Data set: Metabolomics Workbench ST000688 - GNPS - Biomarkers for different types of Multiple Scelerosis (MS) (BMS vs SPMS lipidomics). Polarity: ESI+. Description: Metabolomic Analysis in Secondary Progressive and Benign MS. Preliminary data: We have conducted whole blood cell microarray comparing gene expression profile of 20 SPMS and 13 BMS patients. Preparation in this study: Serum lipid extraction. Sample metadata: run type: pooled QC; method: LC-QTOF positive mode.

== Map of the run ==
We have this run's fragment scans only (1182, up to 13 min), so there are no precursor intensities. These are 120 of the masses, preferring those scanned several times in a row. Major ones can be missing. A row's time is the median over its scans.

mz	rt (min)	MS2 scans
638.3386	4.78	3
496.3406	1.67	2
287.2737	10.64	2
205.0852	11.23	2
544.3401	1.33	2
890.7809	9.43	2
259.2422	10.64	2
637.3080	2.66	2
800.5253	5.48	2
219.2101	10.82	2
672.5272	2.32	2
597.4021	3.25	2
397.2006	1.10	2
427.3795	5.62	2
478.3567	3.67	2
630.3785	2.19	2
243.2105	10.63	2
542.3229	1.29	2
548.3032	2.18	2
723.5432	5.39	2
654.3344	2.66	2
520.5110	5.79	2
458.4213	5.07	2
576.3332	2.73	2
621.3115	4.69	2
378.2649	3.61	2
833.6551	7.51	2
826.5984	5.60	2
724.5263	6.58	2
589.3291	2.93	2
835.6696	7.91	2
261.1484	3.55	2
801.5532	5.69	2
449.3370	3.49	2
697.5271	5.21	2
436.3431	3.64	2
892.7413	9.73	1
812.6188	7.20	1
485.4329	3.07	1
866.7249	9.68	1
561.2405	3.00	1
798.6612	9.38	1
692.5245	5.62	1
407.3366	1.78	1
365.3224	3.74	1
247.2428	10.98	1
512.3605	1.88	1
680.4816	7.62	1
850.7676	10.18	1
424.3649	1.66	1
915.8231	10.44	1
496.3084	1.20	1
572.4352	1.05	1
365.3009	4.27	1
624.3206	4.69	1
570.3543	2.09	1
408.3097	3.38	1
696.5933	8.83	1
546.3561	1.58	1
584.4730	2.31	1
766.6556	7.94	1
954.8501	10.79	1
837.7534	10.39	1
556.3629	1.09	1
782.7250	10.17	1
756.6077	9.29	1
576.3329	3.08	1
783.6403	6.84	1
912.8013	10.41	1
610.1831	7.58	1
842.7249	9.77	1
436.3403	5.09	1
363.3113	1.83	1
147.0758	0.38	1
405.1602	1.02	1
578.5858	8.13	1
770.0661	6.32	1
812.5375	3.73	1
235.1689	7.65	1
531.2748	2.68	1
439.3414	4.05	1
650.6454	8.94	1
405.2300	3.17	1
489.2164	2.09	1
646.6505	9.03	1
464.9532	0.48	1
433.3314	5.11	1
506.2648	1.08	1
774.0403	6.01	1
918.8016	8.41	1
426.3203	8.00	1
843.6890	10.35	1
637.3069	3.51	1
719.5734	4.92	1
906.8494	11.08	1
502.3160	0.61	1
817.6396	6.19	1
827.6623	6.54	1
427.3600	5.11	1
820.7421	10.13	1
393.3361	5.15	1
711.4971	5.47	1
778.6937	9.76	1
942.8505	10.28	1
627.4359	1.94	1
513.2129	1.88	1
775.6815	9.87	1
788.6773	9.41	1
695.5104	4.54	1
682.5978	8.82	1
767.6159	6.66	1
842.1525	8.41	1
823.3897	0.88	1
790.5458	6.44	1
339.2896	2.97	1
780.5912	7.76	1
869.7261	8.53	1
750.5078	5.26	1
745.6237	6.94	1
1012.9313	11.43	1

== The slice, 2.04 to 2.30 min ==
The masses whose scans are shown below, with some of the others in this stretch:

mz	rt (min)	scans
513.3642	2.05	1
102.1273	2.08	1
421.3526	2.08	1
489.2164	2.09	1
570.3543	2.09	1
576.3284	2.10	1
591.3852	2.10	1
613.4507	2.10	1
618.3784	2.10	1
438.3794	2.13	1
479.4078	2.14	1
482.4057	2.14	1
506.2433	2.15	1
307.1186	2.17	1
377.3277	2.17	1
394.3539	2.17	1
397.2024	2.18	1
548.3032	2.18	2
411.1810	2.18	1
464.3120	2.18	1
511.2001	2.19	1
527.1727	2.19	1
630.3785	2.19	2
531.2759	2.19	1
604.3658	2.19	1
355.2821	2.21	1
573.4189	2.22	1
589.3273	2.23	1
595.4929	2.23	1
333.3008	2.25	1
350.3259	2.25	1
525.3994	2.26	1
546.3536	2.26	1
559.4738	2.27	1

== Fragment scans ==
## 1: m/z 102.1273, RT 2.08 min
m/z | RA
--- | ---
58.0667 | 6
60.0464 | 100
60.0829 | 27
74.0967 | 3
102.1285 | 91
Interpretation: Ion formula probably C6H16N+.

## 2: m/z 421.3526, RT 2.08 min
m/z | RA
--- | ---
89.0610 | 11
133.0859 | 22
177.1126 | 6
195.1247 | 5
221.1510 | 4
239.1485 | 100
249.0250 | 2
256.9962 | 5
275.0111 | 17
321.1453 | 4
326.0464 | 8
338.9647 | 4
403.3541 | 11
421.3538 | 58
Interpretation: Ion C23H49O6+, likely [M+H]+ of C23H48O6; structure open. This scan alone may not settle the call.
Structure candidates for C23H48O6 [M+H]+, most likely first: 10% 2-[2-[2-[2-(2-tridecoxyethoxy)ethoxy]ethoxy]ethoxy]ethanol, CCCCCCCCCCCCCOCCOCCOCCOCCOCCO; 3% CCCCCCCCCCCC(C)OCCOCCOCCOCCOCCO (in silico); 87% none of these

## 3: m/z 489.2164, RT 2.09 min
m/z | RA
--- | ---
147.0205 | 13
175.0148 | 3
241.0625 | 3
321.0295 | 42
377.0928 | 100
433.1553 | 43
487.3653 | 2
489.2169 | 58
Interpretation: Ion formula probably C23H39O7P2+. Another ion of the same compound would help confirm this.

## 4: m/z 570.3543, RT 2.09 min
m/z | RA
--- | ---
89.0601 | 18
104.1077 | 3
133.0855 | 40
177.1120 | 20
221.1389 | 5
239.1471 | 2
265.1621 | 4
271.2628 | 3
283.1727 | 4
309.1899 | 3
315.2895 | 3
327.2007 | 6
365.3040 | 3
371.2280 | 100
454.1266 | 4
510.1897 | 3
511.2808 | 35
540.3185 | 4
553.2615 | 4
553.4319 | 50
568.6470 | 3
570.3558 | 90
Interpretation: Precursor loses C3H9N to 511.2808. Composition C28H54NNaO7P+; not identified further. This scan alone may not settle the call.

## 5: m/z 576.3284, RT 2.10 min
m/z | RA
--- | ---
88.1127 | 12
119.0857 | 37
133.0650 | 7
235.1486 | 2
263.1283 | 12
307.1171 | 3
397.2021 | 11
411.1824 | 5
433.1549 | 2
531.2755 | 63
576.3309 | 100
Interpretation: Low-mass fragments fit 119.0857 C9H11+, 88.1127 C5H14N+. No formula scored well. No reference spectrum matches.

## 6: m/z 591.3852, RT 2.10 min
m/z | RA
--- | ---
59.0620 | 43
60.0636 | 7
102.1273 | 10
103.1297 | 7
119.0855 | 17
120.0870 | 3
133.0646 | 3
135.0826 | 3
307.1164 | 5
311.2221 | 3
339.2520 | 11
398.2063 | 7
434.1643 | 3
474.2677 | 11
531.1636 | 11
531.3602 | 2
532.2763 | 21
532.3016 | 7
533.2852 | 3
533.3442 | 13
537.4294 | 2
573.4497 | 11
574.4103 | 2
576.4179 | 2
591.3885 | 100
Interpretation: Low-mass fragments fit 119.0855 C9H11+, 102.1273 C6H16N+. No formula scored well. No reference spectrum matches.

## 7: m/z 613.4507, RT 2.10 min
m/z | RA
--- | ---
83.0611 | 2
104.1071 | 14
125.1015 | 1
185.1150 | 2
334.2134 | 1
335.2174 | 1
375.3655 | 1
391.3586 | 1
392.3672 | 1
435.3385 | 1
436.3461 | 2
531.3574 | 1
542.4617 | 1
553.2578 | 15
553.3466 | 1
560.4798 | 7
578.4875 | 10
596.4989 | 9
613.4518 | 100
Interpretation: Low-mass fragments fit 104.1071 C5H14NO+, 83.0611 C4H7N2+. Often a marker: 104.1071 (choline); isomers are possible. No formula scored well. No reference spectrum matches.

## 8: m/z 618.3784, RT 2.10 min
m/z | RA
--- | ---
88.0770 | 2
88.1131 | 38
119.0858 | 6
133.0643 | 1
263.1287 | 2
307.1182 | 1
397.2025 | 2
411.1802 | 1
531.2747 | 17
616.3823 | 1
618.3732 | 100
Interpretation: Low-mass fragments fit 119.0858 C9H11+, 88.1131 C5H14N+. Candidate ion formulas, none certain: C31H57NO9P+, score 0.20. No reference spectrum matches.

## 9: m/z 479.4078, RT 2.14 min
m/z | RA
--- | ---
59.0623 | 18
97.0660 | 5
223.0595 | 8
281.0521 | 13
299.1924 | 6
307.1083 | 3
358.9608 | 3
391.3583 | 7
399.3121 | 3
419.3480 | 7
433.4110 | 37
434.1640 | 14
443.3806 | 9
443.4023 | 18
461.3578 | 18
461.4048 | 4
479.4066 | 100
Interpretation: Composition C25H55N2O6+; not identified further. Another ion of the same compound would help confirm this.

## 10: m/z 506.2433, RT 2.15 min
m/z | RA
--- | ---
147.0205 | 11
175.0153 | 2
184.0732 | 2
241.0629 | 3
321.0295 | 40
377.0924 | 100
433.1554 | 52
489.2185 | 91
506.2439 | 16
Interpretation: Ion C23H42NO7P2+, likely [M+NH4]+ of C23H38O7P2; structure open.
Structure candidates for C23H38O7P2 [M+NH4]+, most likely first: 18% CC(C)(C)c1cc(C(C)(C)C)c(OP2OCC3(CO2)COP(=O)(O)OC3)c(C(C)(C)C)c1 (in silico); 82% none of these

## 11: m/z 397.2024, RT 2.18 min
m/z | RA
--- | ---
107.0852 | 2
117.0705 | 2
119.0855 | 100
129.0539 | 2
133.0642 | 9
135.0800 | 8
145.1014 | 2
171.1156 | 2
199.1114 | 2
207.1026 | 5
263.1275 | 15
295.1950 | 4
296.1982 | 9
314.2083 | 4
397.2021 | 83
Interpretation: Composition C24H29O5+; not identified further.
Structure candidates for C24H30O6 [M+H-H2O]+, most likely first: 21% Dimethyldibenzylidene sorbitol, Cc1ccc(C2OC3COC(c4ccc(C)c(C)c4)OC3C(C(O)CO)O2)cc1C; 4% Cc1ccc(C)c(C2OC3COC(c4cc(C)ccc4C)OC3C(C(O)CO)O2)c1; 75% none of these

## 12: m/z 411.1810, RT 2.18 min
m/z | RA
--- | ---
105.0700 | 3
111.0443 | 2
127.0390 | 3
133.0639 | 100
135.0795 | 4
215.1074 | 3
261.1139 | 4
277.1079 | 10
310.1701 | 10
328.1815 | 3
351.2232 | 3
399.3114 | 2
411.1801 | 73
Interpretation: Ion formula probably C24H27O6+.
Structure candidates for C24H26O6 [M+H]+, most likely first: 5% CCc1ccc(C(=O)OC2COC3C(OC(=O)c4ccc(CC)cc4)COC23)cc1; 4% Cc1cc(C)cc(C(=O)OC2COC3C2OC2OC(c4cc(C)cc(C)c4)OC23)c1 (in silico); 3% Cc1cc(C)cc(C(=O)OC2COC3C(OC(=O)c4cc(C)cc(C)c4)COC23)c1 (in silico); 88% none of these

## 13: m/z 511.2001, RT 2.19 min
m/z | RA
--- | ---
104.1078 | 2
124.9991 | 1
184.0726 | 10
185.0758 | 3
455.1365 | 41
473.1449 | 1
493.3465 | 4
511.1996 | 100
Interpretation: Elutes with scan 10, and the two masses fit one molecule, C23H38O7P2, as [M+NH4]+ there and [M+Na]+ here. So this ion is probably C23H38NaO7P2+.

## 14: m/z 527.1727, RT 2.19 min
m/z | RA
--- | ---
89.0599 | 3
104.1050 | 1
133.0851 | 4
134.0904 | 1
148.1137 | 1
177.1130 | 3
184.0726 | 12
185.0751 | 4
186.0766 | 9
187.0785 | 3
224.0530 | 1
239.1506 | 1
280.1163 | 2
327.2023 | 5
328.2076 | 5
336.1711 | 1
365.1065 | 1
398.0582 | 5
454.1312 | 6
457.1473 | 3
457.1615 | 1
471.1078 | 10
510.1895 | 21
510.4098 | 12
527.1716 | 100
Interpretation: Elutes with scan 10, and together they fit one molecule, C23H38O7P2, as [M+NH4]+ there and [M+K]+ here. Going by this scan only: Precursor loses C4H8 to 471.1078. Low-mass fragments fit 89.0599 C4H9O2+. Often a marker: 89.0599 (polyethylene glycol unit); isomers are possible. No formula scored well. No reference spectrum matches.

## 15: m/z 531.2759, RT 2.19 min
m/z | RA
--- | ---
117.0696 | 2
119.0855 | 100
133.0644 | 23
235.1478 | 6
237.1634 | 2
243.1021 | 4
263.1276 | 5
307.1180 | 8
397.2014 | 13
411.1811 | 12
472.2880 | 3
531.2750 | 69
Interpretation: Ion formula probably C33H39O6+. Another ion of the same compound would help confirm this.

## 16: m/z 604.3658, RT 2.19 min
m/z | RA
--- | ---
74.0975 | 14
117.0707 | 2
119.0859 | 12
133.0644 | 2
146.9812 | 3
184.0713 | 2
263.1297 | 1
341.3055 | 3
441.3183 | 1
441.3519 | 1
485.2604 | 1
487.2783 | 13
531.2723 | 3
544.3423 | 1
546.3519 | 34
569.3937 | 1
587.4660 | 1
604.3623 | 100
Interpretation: Low-mass fragments fit 119.0859 C9H11+, 117.0707 C9H9+, 74.0975 C4H12N+. No formula scored well. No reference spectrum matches.

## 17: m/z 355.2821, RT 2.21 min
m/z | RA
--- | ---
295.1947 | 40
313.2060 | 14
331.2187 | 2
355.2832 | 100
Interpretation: Composition C19H40NaO4+; not identified further. Another ion of the same compound would help confirm this.

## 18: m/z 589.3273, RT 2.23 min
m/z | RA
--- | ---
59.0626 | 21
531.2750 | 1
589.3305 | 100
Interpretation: Ion formula probably C35H45N2O6+. Another ion of the same compound would help confirm this.

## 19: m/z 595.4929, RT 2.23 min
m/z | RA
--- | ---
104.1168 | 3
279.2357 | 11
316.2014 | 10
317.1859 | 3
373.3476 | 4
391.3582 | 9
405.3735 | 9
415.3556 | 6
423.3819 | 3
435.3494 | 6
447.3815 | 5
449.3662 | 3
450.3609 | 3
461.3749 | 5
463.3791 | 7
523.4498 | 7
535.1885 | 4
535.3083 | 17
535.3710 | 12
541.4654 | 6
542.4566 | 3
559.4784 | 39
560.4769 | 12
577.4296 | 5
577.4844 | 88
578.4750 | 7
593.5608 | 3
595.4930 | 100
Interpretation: Ion C36H67O6+, likely [M+H]+ of C36H66O6; structure open.

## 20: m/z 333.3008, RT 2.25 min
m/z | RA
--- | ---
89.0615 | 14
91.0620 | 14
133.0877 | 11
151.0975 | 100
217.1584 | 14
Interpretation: Ion formula probably C19H41O4+.

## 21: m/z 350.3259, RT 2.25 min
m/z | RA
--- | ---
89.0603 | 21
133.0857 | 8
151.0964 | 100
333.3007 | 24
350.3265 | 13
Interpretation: [M+NH4]+ of C19H40O4; a weak lead is 2-[2-(2-tridecoxyethoxy)ethoxy]ethanol, CCCCCCCCCCCCCOCCOCCOCCO or something close to it.

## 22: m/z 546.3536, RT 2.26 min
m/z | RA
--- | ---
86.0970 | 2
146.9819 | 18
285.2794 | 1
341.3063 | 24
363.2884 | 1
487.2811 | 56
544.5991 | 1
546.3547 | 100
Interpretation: A weak lead: LPC 18:0, C26H54NO7P, [M+Na]+.

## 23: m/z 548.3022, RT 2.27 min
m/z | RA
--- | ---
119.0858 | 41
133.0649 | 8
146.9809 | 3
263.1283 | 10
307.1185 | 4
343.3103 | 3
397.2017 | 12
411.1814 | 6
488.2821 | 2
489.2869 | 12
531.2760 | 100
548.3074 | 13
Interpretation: Precursor loses NH3 to 531.2760. Ion C33H42NO6+, likely [M+NH4]+ of C33H38O6; structure open.

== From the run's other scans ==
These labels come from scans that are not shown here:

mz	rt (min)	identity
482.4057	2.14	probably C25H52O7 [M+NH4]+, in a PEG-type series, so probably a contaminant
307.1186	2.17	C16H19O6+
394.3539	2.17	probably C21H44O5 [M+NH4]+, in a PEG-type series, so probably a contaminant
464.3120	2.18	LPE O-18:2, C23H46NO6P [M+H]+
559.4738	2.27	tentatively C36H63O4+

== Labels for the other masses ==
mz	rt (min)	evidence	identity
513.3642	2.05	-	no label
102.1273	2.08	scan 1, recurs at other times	tentatively C6H16N+ (perhaps background, or a peak's tail)
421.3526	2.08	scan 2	probably C23H48O6 [M+H]+
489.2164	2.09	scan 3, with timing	probably [M+H]+ of the molecule that gives 506.2433 (C23H38O7P2)
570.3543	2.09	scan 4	probably C28H54NNaO7P+
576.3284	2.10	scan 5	no label
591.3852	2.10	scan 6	no label
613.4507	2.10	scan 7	no label
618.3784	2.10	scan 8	no label
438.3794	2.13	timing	probably [M+NH4]+ of the molecule that gives 421.3526 (C23H48O6)
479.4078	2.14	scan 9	probably C25H55N2O6+
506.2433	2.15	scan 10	probably C23H38O7P2 [M+NH4]+
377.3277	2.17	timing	probably [M+H]+ of the molecule that gives 394.3539 (C21H44O5), in a PEG-type series, so probably a contaminant
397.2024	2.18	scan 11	C24H29O5+
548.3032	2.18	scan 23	probably C33H38O6 [M+NH4]+
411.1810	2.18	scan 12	tentatively C24H27O6+
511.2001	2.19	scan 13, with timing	probably [M+Na]+ of the molecule that gives 506.2433 (C23H38O7P2)
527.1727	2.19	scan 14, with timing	probably [M+K]+ of the molecule that gives 506.2433 (C23H38O7P2)
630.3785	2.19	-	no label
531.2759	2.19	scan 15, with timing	probably [M+H]+ of the molecule that gives 548.3032 (C33H38O6)
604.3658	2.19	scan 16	no label
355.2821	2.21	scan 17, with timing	probably [M+Na]+ of the molecule that gives 350.3259 (tentatively 2-[2-(2-tridecoxyethoxy)ethoxy]ethanol or an isomer), usually a lab contaminant
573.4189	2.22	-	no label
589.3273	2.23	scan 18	tentatively C35H45N2O6+
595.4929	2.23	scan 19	probably C36H66O6 [M+H]+
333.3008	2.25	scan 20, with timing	probably [M+H]+ of the molecule that gives 350.3259 (tentatively 2-[2-(2-tridecoxyethoxy)ethoxy]ethanol or an isomer), usually a lab contaminant
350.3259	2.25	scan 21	tentatively 2-[2-(2-tridecoxyethoxy)ethoxy]ethanol or an isomer, C19H40O4 [M+NH4]+, usually a lab contaminant
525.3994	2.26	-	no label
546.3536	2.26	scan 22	tentatively LPC 18:0, C26H54NO7P [M+Na]+

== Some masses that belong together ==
- At 2.08 min, 2 masses probably come from one molecule, C23H48O6: 421.3526 [M+H]+ and 438.3794 [M+NH4]+.
- At 2.15 min, 4 masses probably come from one molecule, C23H38O7P2: 506.2433 [M+NH4]+, 489.2164 [M+H]+, 511.2001 [M+Na]+ and 527.1727 [M+K]+.
- At 2.17 min, 2 masses probably come from one molecule, C21H44O5, in a PEG-type series, so probably a contaminant: 394.3539 [M+NH4]+ and 377.3277 [M+H]+.
- At 2.18 min, 2 masses probably come from one molecule, C33H38O6: 548.3032 [M+NH4]+ and 531.2759 [M+H]+.
- At 2.25 min, 3 masses probably come from one molecule, tentatively 2-[2-(2-tridecoxyethoxy)ethoxy]ethanol or an isomer (C19H40O4), usually a lab contaminant: 350.3259 [M+NH4]+, 333.3008 [M+H]+ and 355.2821 [M+Na]+.